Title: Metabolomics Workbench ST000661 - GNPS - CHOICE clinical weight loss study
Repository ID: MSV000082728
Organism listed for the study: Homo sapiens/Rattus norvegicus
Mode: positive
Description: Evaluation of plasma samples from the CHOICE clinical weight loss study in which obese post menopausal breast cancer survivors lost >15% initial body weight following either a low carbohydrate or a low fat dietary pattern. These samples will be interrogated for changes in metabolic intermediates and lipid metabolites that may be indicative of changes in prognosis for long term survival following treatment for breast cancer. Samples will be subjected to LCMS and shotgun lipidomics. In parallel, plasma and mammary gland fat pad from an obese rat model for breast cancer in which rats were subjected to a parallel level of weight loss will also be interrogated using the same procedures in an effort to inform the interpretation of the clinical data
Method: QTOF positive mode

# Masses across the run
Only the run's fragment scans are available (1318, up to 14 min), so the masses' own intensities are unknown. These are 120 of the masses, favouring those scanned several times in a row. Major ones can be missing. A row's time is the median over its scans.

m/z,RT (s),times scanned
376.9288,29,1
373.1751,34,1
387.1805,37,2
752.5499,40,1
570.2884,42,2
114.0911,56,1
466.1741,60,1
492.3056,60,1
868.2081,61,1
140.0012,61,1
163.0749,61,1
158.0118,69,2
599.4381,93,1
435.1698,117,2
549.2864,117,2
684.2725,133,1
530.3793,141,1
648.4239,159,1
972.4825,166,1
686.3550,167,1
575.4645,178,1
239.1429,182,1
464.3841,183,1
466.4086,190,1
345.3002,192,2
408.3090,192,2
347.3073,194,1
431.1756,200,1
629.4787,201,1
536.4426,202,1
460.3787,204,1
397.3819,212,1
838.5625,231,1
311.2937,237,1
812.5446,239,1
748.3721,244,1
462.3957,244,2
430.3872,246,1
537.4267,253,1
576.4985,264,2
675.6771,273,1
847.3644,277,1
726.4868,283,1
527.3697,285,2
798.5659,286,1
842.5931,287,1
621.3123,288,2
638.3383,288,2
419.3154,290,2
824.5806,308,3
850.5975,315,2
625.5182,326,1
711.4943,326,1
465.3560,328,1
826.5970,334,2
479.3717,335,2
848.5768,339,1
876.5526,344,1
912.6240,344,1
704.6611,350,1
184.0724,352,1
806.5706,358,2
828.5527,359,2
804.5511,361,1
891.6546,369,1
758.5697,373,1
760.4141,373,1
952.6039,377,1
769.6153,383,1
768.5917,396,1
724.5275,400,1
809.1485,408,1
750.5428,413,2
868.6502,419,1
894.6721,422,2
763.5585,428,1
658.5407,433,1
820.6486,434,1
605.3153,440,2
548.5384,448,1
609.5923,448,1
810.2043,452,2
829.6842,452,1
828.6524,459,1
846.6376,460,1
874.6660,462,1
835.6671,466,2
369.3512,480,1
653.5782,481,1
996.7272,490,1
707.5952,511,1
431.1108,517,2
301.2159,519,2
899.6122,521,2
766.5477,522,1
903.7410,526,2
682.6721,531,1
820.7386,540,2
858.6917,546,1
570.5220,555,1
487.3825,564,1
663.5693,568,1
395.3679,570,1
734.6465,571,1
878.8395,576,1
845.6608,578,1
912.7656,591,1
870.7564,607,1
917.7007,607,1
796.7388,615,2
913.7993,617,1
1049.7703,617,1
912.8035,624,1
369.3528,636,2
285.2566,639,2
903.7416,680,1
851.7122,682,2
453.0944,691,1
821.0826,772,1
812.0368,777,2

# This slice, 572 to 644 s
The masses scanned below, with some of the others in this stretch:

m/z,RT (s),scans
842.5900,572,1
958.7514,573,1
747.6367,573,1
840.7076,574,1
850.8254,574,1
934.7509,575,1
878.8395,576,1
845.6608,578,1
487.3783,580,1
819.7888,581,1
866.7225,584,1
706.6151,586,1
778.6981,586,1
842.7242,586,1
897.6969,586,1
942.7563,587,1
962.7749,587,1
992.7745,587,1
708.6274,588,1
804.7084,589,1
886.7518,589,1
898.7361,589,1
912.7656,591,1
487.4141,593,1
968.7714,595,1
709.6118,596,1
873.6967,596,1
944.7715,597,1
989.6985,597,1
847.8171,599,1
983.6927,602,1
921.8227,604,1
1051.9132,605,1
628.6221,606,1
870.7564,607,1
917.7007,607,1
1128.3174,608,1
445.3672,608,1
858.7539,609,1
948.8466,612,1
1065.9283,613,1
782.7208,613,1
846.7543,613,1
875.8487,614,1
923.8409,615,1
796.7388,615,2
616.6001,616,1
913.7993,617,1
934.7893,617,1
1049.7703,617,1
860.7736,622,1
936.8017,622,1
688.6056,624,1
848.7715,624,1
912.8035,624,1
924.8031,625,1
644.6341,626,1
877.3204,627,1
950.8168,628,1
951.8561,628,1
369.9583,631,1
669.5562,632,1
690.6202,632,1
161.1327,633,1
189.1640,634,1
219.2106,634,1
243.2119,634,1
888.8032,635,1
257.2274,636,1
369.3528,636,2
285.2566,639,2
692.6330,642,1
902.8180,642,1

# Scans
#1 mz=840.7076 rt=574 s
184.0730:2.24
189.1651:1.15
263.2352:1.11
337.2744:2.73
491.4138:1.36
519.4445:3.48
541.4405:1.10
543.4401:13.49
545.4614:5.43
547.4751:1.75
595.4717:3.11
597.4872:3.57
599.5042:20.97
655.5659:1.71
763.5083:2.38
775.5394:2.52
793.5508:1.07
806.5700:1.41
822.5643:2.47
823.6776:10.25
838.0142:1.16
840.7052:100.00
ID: Level 3: TG 50:6 | C53H90O6 | [M+NH4]+. Only the total of carbons and double bonds is known.
Annotated peaks: 189.1651 C14H21+; 337.2744 C21H37O3+; 543.4401 C35H59O4+; 547.4751 C35H63O4+; 595.4717 C39H63O4+; 597.4872 C39H65O4+; 599.5042 C39H67O4+; 655.5659 C43H75O4+; 823.6776 C53H91O6+ (loss of NH3); 840.7052 C53H94NO6+ (precursor)

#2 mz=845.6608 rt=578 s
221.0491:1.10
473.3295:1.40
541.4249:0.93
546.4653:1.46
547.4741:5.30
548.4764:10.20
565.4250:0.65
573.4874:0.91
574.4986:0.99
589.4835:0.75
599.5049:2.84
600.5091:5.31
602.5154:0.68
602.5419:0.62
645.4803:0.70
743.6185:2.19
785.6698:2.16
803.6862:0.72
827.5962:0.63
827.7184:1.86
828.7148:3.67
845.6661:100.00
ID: Appears at about the same time as scan 1, and together they fit one molecule, C53H90O6, as [M+NH4]+ there and [M+Na]+ here. The ion is then C53H90NaO6+.
Annotated peaks: 473.3295 C29H45O5+; 785.6698 C50H89O6+ (loss of C3HNa); 845.6661 C53H90NaO6+ (precursor)

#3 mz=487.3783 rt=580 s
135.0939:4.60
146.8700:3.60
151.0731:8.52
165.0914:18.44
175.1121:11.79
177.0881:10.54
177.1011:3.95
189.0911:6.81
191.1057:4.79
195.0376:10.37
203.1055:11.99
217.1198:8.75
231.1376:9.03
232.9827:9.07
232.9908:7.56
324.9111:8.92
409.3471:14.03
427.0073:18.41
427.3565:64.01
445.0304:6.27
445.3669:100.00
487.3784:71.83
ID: Best ion formula, uncertain: C31H51O4+. A better scan would help confirm this. (p = 0.70).
Annotated peaks: 165.0914 C10H13O2+; 175.1121 C12H15O+; 189.0911 C12H13O2+; 231.1376 C15H19O2+; 409.3471 C29H45O+ (loss of C2H6O3); 427.3565 C29H47O2+ (loss of C2H4O2); 445.3669 C29H49O3+ (loss of C2H2O); 487.3784 C31H51O4+ (precursor)

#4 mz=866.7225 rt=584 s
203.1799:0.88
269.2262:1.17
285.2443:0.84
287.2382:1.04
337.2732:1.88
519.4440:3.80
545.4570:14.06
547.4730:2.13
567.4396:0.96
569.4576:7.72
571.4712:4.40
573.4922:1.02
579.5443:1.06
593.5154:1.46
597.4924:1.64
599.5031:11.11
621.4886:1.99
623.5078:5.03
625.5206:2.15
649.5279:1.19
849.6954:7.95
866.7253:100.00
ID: Ion formula C55H96NO6+; adduct and structure open. (p = 0.98).
Annotated peaks: 203.1799 C15H23+; 269.2262 C20H29+; 285.2443 C17H33O3+; 287.2382 C20H31O+; 337.2732 C21H37O3+; 545.4570 C35H61O4+; 547.4730 C35H63O4+; 567.4396 C37H59O4+; 569.4576 C37H61O4+; 571.4712 C37H63O4+; 593.5154 C37H69O5+; 597.4924 C39H65O4+; 599.5031 C39H67O4+; 621.4886 C41H65O4+; 623.5078 C41H67O4+; 625.5206 C41H69O4+; 849.6954 C55H93O6+ (loss of NH3); 866.7253 C55H96NO6+ (precursor)

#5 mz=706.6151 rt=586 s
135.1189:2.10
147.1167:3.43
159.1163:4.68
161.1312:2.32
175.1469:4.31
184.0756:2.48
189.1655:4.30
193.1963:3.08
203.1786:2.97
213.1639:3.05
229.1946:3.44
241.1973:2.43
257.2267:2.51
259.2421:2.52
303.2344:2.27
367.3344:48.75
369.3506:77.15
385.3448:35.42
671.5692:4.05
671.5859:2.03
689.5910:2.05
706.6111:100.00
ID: [M+NH4]+ of CE 20:4;O, C47H76O3. (p = 0.95).
Annotated peaks: 147.1167 C11H15+; 159.1163 C12H15+; 229.1946 C17H25+; 367.3344 C27H43+; 369.3506 C27H45+; 385.3448 C27H45O+; 706.6111 C47H80NO3+ (precursor)

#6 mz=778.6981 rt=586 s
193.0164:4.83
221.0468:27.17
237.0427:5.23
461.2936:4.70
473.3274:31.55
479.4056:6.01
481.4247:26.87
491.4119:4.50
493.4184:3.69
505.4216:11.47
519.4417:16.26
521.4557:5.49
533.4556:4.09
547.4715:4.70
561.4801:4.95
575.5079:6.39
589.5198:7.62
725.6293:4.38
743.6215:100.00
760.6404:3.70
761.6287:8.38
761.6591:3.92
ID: Ion formula C48H92NO6+; adduct and structure open.

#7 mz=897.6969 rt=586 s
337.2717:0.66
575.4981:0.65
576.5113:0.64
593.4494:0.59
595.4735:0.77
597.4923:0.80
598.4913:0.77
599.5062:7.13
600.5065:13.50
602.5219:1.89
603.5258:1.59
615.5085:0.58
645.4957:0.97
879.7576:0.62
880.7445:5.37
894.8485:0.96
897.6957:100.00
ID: Best ion formula, uncertain: C57H94NaO6+.
Annotated peaks: 337.2717 C19H38NaO3+; 597.4923 C39H65O4+; 599.5062 C39H67O4+; 615.5085 C41H68NaO2+; 897.6957 C57H94NaO6+ (precursor)

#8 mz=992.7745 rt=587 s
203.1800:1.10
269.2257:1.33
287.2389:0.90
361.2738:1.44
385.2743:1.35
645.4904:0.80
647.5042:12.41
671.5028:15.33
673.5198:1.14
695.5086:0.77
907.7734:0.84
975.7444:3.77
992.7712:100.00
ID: [M+NH4]+ of TG 62:14, C65H98O6 (rule-based lipid annotation). Sum composition; the individual chains are not resolved.
Annotated peaks: 203.1800 C15H23+; 269.2257 C20H29+; 287.2389 C20H31O+; 361.2738 C23H37O3+; 385.2743 C25H37O3+; 645.4904 C43H65O4+; 647.5042 C43H67O4+; 671.5028 C45H67O4+; 673.5198 C45H69O4+; 695.5086 C47H67O4+; 975.7444 C65H99O6+ (loss of NH3); 992.7712 C65H102NO6+ (precursor)

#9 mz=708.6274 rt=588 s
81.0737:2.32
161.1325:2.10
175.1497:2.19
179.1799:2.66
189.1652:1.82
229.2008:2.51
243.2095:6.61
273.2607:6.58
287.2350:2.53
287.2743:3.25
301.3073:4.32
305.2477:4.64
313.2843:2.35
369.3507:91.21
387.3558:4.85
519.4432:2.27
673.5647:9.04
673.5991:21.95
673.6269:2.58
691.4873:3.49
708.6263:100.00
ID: [M+NH4]+ of C47H78O3; a weak lead is CCCc1oc(CCCCCCCCCCC(=O)OC2CCC3(C)C(=CCC4C3CCC3(C)C(C(C)CCCC(C)C)CCC43)C2)c(C)c1C or something close to it. A better scan would help confirm this. (p = 0.51).
Annotated peaks: 305.2477 C20H33O2+; 369.3507 C27H45+; 708.6263 C47H82NO3+ (precursor)

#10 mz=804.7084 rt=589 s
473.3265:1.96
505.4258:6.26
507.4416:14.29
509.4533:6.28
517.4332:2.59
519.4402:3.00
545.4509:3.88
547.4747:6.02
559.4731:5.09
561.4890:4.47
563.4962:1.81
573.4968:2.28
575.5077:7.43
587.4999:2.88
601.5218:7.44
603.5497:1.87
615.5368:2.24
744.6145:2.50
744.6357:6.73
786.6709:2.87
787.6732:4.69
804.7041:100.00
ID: Ion formula C50H94NO6+; adduct and structure open. A better scan would help confirm this. (p = 0.96).
Annotated peaks: 505.4258 C32H57O4+; 507.4416 C32H59O4+; 519.4402 C33H59O4+; 547.4747 C35H63O4+; 559.4731 C36H63O4+; 561.4890 C36H65O4+; 575.5077 C37H67O4+; 601.5218 C39H69O4+; 615.5368 C40H71O4+; 786.6709 C50H90O6+•; 804.7041 C50H94NO6+ (precursor)

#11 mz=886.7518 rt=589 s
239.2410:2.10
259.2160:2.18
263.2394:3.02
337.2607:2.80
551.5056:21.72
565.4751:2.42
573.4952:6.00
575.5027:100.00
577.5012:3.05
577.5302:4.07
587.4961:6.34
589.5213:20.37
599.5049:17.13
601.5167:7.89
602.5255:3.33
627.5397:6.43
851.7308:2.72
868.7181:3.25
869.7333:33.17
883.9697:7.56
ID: Best ion formula, uncertain: C55H100NO7+.
Annotated peaks: 551.5056 C35H67O4+; 575.5027 C37H67O4+; 589.5213 C38H69O4+; 599.5049 C39H67O4+; 601.5167 C39H69O4+; 627.5397 C41H71O4+

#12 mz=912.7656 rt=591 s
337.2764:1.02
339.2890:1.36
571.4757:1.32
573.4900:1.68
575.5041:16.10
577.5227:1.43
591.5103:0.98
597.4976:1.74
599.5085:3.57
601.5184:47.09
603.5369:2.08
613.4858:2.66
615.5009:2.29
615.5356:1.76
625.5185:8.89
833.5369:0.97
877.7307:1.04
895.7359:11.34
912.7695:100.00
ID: Best ion formula, uncertain: C57H102NO7+.
Annotated peaks: 575.5041 C37H67O4+; 601.5184 C39H69O4+; 603.5369 C39H71O4+; 613.4858 C39H65O5+; 615.5009 C39H67O5+; 625.5185 C41H69O4+; 895.7359 C57H99O7+ (loss of NH3); 912.7695 C57H102NO7+ (precursor)

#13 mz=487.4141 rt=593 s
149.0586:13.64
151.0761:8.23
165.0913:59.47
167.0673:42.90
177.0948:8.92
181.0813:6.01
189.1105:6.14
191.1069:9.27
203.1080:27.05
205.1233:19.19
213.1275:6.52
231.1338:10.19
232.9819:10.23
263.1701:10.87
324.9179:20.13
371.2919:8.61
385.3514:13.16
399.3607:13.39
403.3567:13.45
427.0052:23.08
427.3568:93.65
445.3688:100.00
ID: Best ion formula, uncertain: C32H55O3+. (p = 0.80).
Structure candidates for C32H54O3 [M+H]+, most likely first: C=CCOCc1c(O)c(C)c(C)c2c1CCC(C)(CCCC(C)CCCC(C)CCCC(C)C)O2: 21%; Cc1c(C)c2c(c(C)c1OCC1CO1)CCC(C)(CCCC(C)CCCC(C)CCCC(C)C)O2: 19%; Cc1c(C)c2c(c(C)c1O)CC(CC1CO1)C(C)(CCCC(C)CCCC(C)CCCC(C)C)O2: 8%; Cc1c(C)c2c(c(C)c1O)CC(OC1CC1)C(C)(CCCC(C)CCCC(C)CCCC(C)C)O2: 6%; something else: 46%
Annotated peaks: 151.0761 C9H11O2+; 165.0913 C10H13O2+; 191.1069 C12H15O2+; 203.1080 C13H15O2+; 205.1233 C13H17O2+; 213.1275 C15H17O+; 399.3607 C28H47O+ (loss of C4H8O2); 403.3567 C27H47O2+ (loss of C5H8O); 427.3568 C29H47O2+ (loss of C3H8O); 445.3688 C29H49O3+ (loss of C3H6)

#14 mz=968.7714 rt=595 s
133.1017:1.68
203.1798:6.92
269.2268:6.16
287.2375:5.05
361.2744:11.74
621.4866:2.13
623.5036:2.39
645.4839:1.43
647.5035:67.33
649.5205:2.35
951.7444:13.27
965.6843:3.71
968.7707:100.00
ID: Level 3: TG 60:12 | C63H98O6 | [M+NH4]+. Sum composition; the individual chains are not resolved.
Annotated peaks: 203.1798 C15H23+; 269.2268 C20H29+; 287.2375 C20H31O+; 361.2744 C23H37O3+; 647.5035 C43H67O4+; 951.7444 C63H99O6+ (loss of NH3); 968.7707 C63H102NO6+ (precursor)

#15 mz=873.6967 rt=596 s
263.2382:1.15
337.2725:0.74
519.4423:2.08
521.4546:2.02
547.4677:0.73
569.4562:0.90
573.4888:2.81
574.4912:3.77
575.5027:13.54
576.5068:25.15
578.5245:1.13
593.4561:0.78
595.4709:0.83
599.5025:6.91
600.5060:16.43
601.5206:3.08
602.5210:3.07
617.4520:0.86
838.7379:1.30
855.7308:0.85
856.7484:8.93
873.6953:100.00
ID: Best ion formula, uncertain: C55H94NaO6+.
Annotated peaks: 263.2382 C18H31O+; 873.6953 C55H94NaO6+ (precursor)

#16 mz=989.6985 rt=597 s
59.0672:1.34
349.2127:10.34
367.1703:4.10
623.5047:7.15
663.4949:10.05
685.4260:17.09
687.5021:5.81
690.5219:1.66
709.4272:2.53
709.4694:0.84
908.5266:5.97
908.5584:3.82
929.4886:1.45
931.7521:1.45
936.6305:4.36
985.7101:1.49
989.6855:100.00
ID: Elutes with scan 14, and the two masses fit one molecule, C63H98O6, as [M+NH4]+ there and [M+K]+ here. So this ion is probably C63H98KO6+.
Annotated peaks: 349.2127 C19H34KO3+; 367.1703 C26H23O2+; 685.4260 C42H62KO5+; 687.5021 C45H67O5+; 709.4272 C44H62KO5+

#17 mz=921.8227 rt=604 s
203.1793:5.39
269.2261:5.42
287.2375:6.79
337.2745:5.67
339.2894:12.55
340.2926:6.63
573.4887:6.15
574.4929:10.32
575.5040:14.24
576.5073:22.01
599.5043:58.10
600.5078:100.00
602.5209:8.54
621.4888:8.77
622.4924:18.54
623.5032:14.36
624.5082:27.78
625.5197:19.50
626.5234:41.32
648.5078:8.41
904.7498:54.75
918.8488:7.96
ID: Best ion formula, uncertain: C59H110NaO5+.
Annotated peaks: 203.1793 C15H23+; 287.2375 C20H31O+; 337.2745 C21H37O3+; 623.5032 C39H68NaO4+; 624.5082 C39H69NaO4+•; 625.5197 C39H70NaO4+; 626.5234 C39H71NaO4+•

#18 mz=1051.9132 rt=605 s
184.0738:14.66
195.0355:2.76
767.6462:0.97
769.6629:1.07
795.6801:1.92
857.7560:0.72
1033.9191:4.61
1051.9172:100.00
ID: Best ion formula, uncertain: C63H124N2O7P+.
Annotated peaks: 184.0738 C5H15NO4P+; 767.6462 C45H88N2O5P+; 1051.9172 C63H124N2O7P+ (precursor)

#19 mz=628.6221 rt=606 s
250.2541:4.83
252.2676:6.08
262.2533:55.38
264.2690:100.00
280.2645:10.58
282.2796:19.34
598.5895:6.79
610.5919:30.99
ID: Candidate ion formulas, none certain: C39H82NO4+ 0.55. Top candidate: [M+NH4]+ of C39H78O4. Under C39H82NO4+: fragments: 282.2796 C18H36NO+, 280.2645 C18H34NO+, 264.2690 C18H34N+, 262.2533 C18H32N+, 252.2676 C17H34N+, 250.2541 C17H32N+. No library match.

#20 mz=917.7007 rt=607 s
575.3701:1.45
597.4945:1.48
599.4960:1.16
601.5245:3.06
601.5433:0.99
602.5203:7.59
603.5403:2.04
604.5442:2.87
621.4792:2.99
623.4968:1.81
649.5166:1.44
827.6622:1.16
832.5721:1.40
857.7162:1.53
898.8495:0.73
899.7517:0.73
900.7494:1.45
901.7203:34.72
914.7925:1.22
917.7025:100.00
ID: Best ion formula, uncertain: C57H98KO6+.

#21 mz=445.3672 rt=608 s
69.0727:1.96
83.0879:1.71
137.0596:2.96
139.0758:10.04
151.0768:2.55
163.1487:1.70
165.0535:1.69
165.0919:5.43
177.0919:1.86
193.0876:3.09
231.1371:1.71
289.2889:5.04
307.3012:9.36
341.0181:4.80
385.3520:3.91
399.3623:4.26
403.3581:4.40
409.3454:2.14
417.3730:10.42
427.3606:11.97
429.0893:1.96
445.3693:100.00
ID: Ion formula C29H49O3+; adduct and structure open. (p = 0.98).
Annotated peaks: 137.0596 C8H9O2+; 139.0758 C8H11O2+; 163.1487 C12H19+; 165.0919 C10H13O2+; 177.0919 C11H13O2+; 231.1371 C15H19O2+; 289.2889 C21H37+; 307.3012 C21H39O+; 399.3623 C28H47O+ (loss of CH2O2); 403.3581 C27H47O2+ (loss of C2H2O); 409.3454 C29H45O+ (loss of 2 H2O); 417.3730 C28H49O2+ (loss of CO); 445.3693 C29H49O3+ (precursor)

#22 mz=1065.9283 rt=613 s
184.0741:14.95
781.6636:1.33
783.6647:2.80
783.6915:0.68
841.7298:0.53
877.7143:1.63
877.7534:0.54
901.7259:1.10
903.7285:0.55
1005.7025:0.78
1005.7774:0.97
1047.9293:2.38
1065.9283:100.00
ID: Probably PC O-56:4, C64H122NO7P, as [M+NH4]+. (p = 0.73).
Annotated peaks: 184.0741 C5H15NO4P+; 783.6647 C47H92O6P+; 1065.9283 C64H126N2O7P+ (precursor)

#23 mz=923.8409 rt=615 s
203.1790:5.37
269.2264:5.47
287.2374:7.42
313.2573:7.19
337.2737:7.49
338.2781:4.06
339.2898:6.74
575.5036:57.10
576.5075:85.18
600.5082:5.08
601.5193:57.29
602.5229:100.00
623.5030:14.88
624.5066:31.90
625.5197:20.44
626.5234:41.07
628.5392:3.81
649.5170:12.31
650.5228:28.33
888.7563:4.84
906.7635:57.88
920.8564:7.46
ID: Best ion formula, uncertain: C59H112NaO5+.
Annotated peaks: 203.1790 C15H23+; 269.2264 C20H29+; 287.2374 C20H31O+; 339.2898 C21H39O3+; 625.5197 C39H70NaO4+; 626.5234 C39H71NaO4+•

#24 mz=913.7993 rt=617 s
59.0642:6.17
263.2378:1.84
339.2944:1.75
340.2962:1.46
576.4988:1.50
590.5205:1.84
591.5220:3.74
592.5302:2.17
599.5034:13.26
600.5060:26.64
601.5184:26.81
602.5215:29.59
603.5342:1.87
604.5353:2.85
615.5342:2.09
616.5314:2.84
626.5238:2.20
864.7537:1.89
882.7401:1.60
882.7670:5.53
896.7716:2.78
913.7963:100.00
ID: Best ion formula, uncertain: C58H106NO6+. The selected precursor is its M+1 isotope peak.

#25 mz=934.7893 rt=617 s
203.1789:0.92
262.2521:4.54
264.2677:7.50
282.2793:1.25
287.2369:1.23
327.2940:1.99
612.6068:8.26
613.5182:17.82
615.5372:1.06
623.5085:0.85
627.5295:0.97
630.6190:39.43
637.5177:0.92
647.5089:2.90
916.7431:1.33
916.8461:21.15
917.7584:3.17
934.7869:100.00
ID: Best ion formula, uncertain: C60H104NO6+. (p = 0.89).
Annotated peaks: 262.2521 C18H32N+; 264.2677 C18H34N+; 612.6068 C42H78NO+; 613.5182 C40H69O4+; 630.6190 C42H80NO2+; 917.7584 C60H101O6+ (loss of NH3); 934.7869 C60H104NO6+ (precursor)

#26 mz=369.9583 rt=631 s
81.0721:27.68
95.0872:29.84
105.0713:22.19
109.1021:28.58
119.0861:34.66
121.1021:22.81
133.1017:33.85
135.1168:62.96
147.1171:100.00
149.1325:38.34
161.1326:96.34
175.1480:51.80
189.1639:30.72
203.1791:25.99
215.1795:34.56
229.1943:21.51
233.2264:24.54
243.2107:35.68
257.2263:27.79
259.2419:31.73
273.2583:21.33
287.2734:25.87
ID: Fragments with one fitting formula: 161.1326 C12H17+, 149.1325 C11H17+, 147.1171 C11H15+, 135.1168 C10H15+, 133.1017 C10H13+, 121.1021 C9H13+, 119.0861 C9H11+, 109.1021 C8H13+. No confident formula. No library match.

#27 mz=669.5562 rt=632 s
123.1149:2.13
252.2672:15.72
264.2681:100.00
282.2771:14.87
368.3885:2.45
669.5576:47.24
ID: Best ion formula, uncertain: C42H73N2O4+. (p = 0.60).
Structure candidates for C42H69NO4 [M+NH4]+, most likely first: CCC=CCC=CCC=CCC=CCC=CCC=CCCC(=O)OCC(NC(C)=O)C(O)C=CCCCCCCCCCCCCC: 12%; something else: 88%
Annotated peaks: 264.2681 C18H34N+; 669.5576 C42H73N2O4+ (precursor)

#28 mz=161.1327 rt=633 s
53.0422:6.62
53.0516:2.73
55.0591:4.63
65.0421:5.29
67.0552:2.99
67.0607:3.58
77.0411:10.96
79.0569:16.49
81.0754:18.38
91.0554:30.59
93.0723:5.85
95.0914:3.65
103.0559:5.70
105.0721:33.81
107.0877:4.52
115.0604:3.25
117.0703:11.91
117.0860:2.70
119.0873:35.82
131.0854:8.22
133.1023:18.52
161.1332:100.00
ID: Ion formula C12H17+; adduct and structure open. A better scan would help confirm this.

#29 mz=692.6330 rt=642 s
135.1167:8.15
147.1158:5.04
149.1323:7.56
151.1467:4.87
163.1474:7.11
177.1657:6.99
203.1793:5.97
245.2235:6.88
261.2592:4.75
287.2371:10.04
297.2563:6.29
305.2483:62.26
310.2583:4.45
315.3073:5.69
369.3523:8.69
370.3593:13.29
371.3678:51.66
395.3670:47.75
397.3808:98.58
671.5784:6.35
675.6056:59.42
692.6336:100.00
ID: Likely formula C47H78O2 ([M+NH4]+, ion C47H82NO2+). (p = 0.96).
Structure candidates for C47H78O2 [M+NH4]+, most likely first: CCCCCC=CCC=CCC=CCC=CCCCC(=O)OC1CCC2(C)C(CCC3C2CCC2(C)C(C(C)CCCC(C)C)CCC32)C1: 44%; CCCCCC=CCC=CCC=CCC=CCCCC(=O)OC1CCCC2CCC3C4CCC(C(C)CCCC(C)C)C4(C)CCC3C21C: 4%; CCCCCC=CCC=CCC=CCC=CCCCC(=O)OCC(C)CCCC(C)C1CCC2C3CCC4CCCCC4(C)C3CCC12C: 4%; something else: 48%
Annotated peaks: 135.1167 C10H15+; 149.1323 C11H17+; 203.1793 C15H23+; 261.2592 C19H33+; 287.2371 C20H31O+; 305.2483 C20H33O2+; 369.3523 C27H45+; 370.3593 C27H46+•; 371.3678 C27H47+; 395.3670 C29H47+; 675.6056 C47H79O2+ (loss of NH3); 692.6336 C47H82NO2+ (precursor)

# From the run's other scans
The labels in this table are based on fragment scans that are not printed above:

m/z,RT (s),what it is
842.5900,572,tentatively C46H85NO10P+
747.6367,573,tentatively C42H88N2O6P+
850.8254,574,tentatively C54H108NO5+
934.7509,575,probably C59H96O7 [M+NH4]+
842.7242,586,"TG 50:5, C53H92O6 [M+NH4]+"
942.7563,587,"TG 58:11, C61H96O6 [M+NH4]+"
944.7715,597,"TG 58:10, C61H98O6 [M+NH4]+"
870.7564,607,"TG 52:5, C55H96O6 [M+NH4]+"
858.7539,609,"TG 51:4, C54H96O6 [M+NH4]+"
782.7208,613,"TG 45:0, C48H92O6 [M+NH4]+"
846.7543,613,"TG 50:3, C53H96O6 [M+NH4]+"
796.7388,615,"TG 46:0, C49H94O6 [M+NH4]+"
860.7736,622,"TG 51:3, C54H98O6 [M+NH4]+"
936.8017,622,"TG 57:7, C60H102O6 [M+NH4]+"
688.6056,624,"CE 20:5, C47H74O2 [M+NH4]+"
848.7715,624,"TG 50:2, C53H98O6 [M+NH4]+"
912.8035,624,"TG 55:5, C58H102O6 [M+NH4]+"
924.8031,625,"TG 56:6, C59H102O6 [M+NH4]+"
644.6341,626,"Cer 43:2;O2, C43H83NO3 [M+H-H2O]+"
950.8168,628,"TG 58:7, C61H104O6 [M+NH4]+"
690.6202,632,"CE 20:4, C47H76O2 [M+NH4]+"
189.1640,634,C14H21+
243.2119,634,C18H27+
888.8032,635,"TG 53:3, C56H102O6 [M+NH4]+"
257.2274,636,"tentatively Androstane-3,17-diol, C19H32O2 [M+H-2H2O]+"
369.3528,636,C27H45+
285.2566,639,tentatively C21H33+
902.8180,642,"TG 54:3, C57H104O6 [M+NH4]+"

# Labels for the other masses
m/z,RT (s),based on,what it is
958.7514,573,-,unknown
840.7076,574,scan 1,"TG 50:6, C53H90O6 [M+NH4]+"
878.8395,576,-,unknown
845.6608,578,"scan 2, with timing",probably [M+Na]+ of the molecule that gives 840.7076 (TG 50:6)
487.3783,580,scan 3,tentatively C31H51O4+
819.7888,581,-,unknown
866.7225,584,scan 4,C55H96NO6+
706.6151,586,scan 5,"CE 20:4;O, C47H76O3 [M+NH4]+"
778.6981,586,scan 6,probably C48H92NO6+
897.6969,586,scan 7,tentatively C57H94NaO6+
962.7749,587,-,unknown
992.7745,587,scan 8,"TG 62:14, C65H98O6 [M+NH4]+"
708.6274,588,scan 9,"tentatively CCCc1oc(CCCCCCCCCCC(=O)OC2CCC3(C)C(=CCC4C3CCC3(C)C(C(C)CCCC(C)C)CCC43)C2)c(C)c1C or an isomer, C47H78O3 [M+NH4]+"
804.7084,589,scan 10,probably C50H94NO6+
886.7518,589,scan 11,tentatively C55H100NO7+
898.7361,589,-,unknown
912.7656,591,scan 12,tentatively C57H102NO7+
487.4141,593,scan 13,tentatively C32H55O3+
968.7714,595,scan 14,"TG 60:12, C63H98O6 [M+NH4]+"
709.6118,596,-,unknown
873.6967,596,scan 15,tentatively C55H94NaO6+
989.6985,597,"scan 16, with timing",probably [M+K]+ of the molecule that gives 968.7714 (TG 60:12)
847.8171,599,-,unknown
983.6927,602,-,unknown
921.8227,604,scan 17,tentatively C59H110NaO5+
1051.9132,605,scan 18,tentatively C63H124N2O7P+
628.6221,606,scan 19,unknown
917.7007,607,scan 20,tentatively C57H98KO6+
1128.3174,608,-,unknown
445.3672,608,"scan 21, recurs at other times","C29H49O3+ (perhaps background, or a peak's tail)"
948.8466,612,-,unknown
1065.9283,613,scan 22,"likely PC O-56:4, C64H122NO7P [M+NH4]+"
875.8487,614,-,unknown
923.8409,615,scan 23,tentatively C59H112NaO5+
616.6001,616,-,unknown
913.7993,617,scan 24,perhaps an isotope peak of C58H106NO6+
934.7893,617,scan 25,tentatively C60H104NO6+
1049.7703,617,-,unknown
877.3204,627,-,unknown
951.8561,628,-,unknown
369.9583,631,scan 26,unknown
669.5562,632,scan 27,tentatively C42H73N2O4+
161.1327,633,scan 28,probably C12H17+
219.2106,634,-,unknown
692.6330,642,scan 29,probably C47H78O2 [M+NH4]+

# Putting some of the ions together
- At 574 s, 2 masses probably come from one molecule, TG 50:6 (C53H90O6): 840.7076 [M+NH4]+ and 845.6608 [M+Na]+.
- At 595 s, 2 masses probably come from one molecule, TG 60:12 (C63H98O6): 968.7714 [M+NH4]+ and 989.6985 [M+K]+.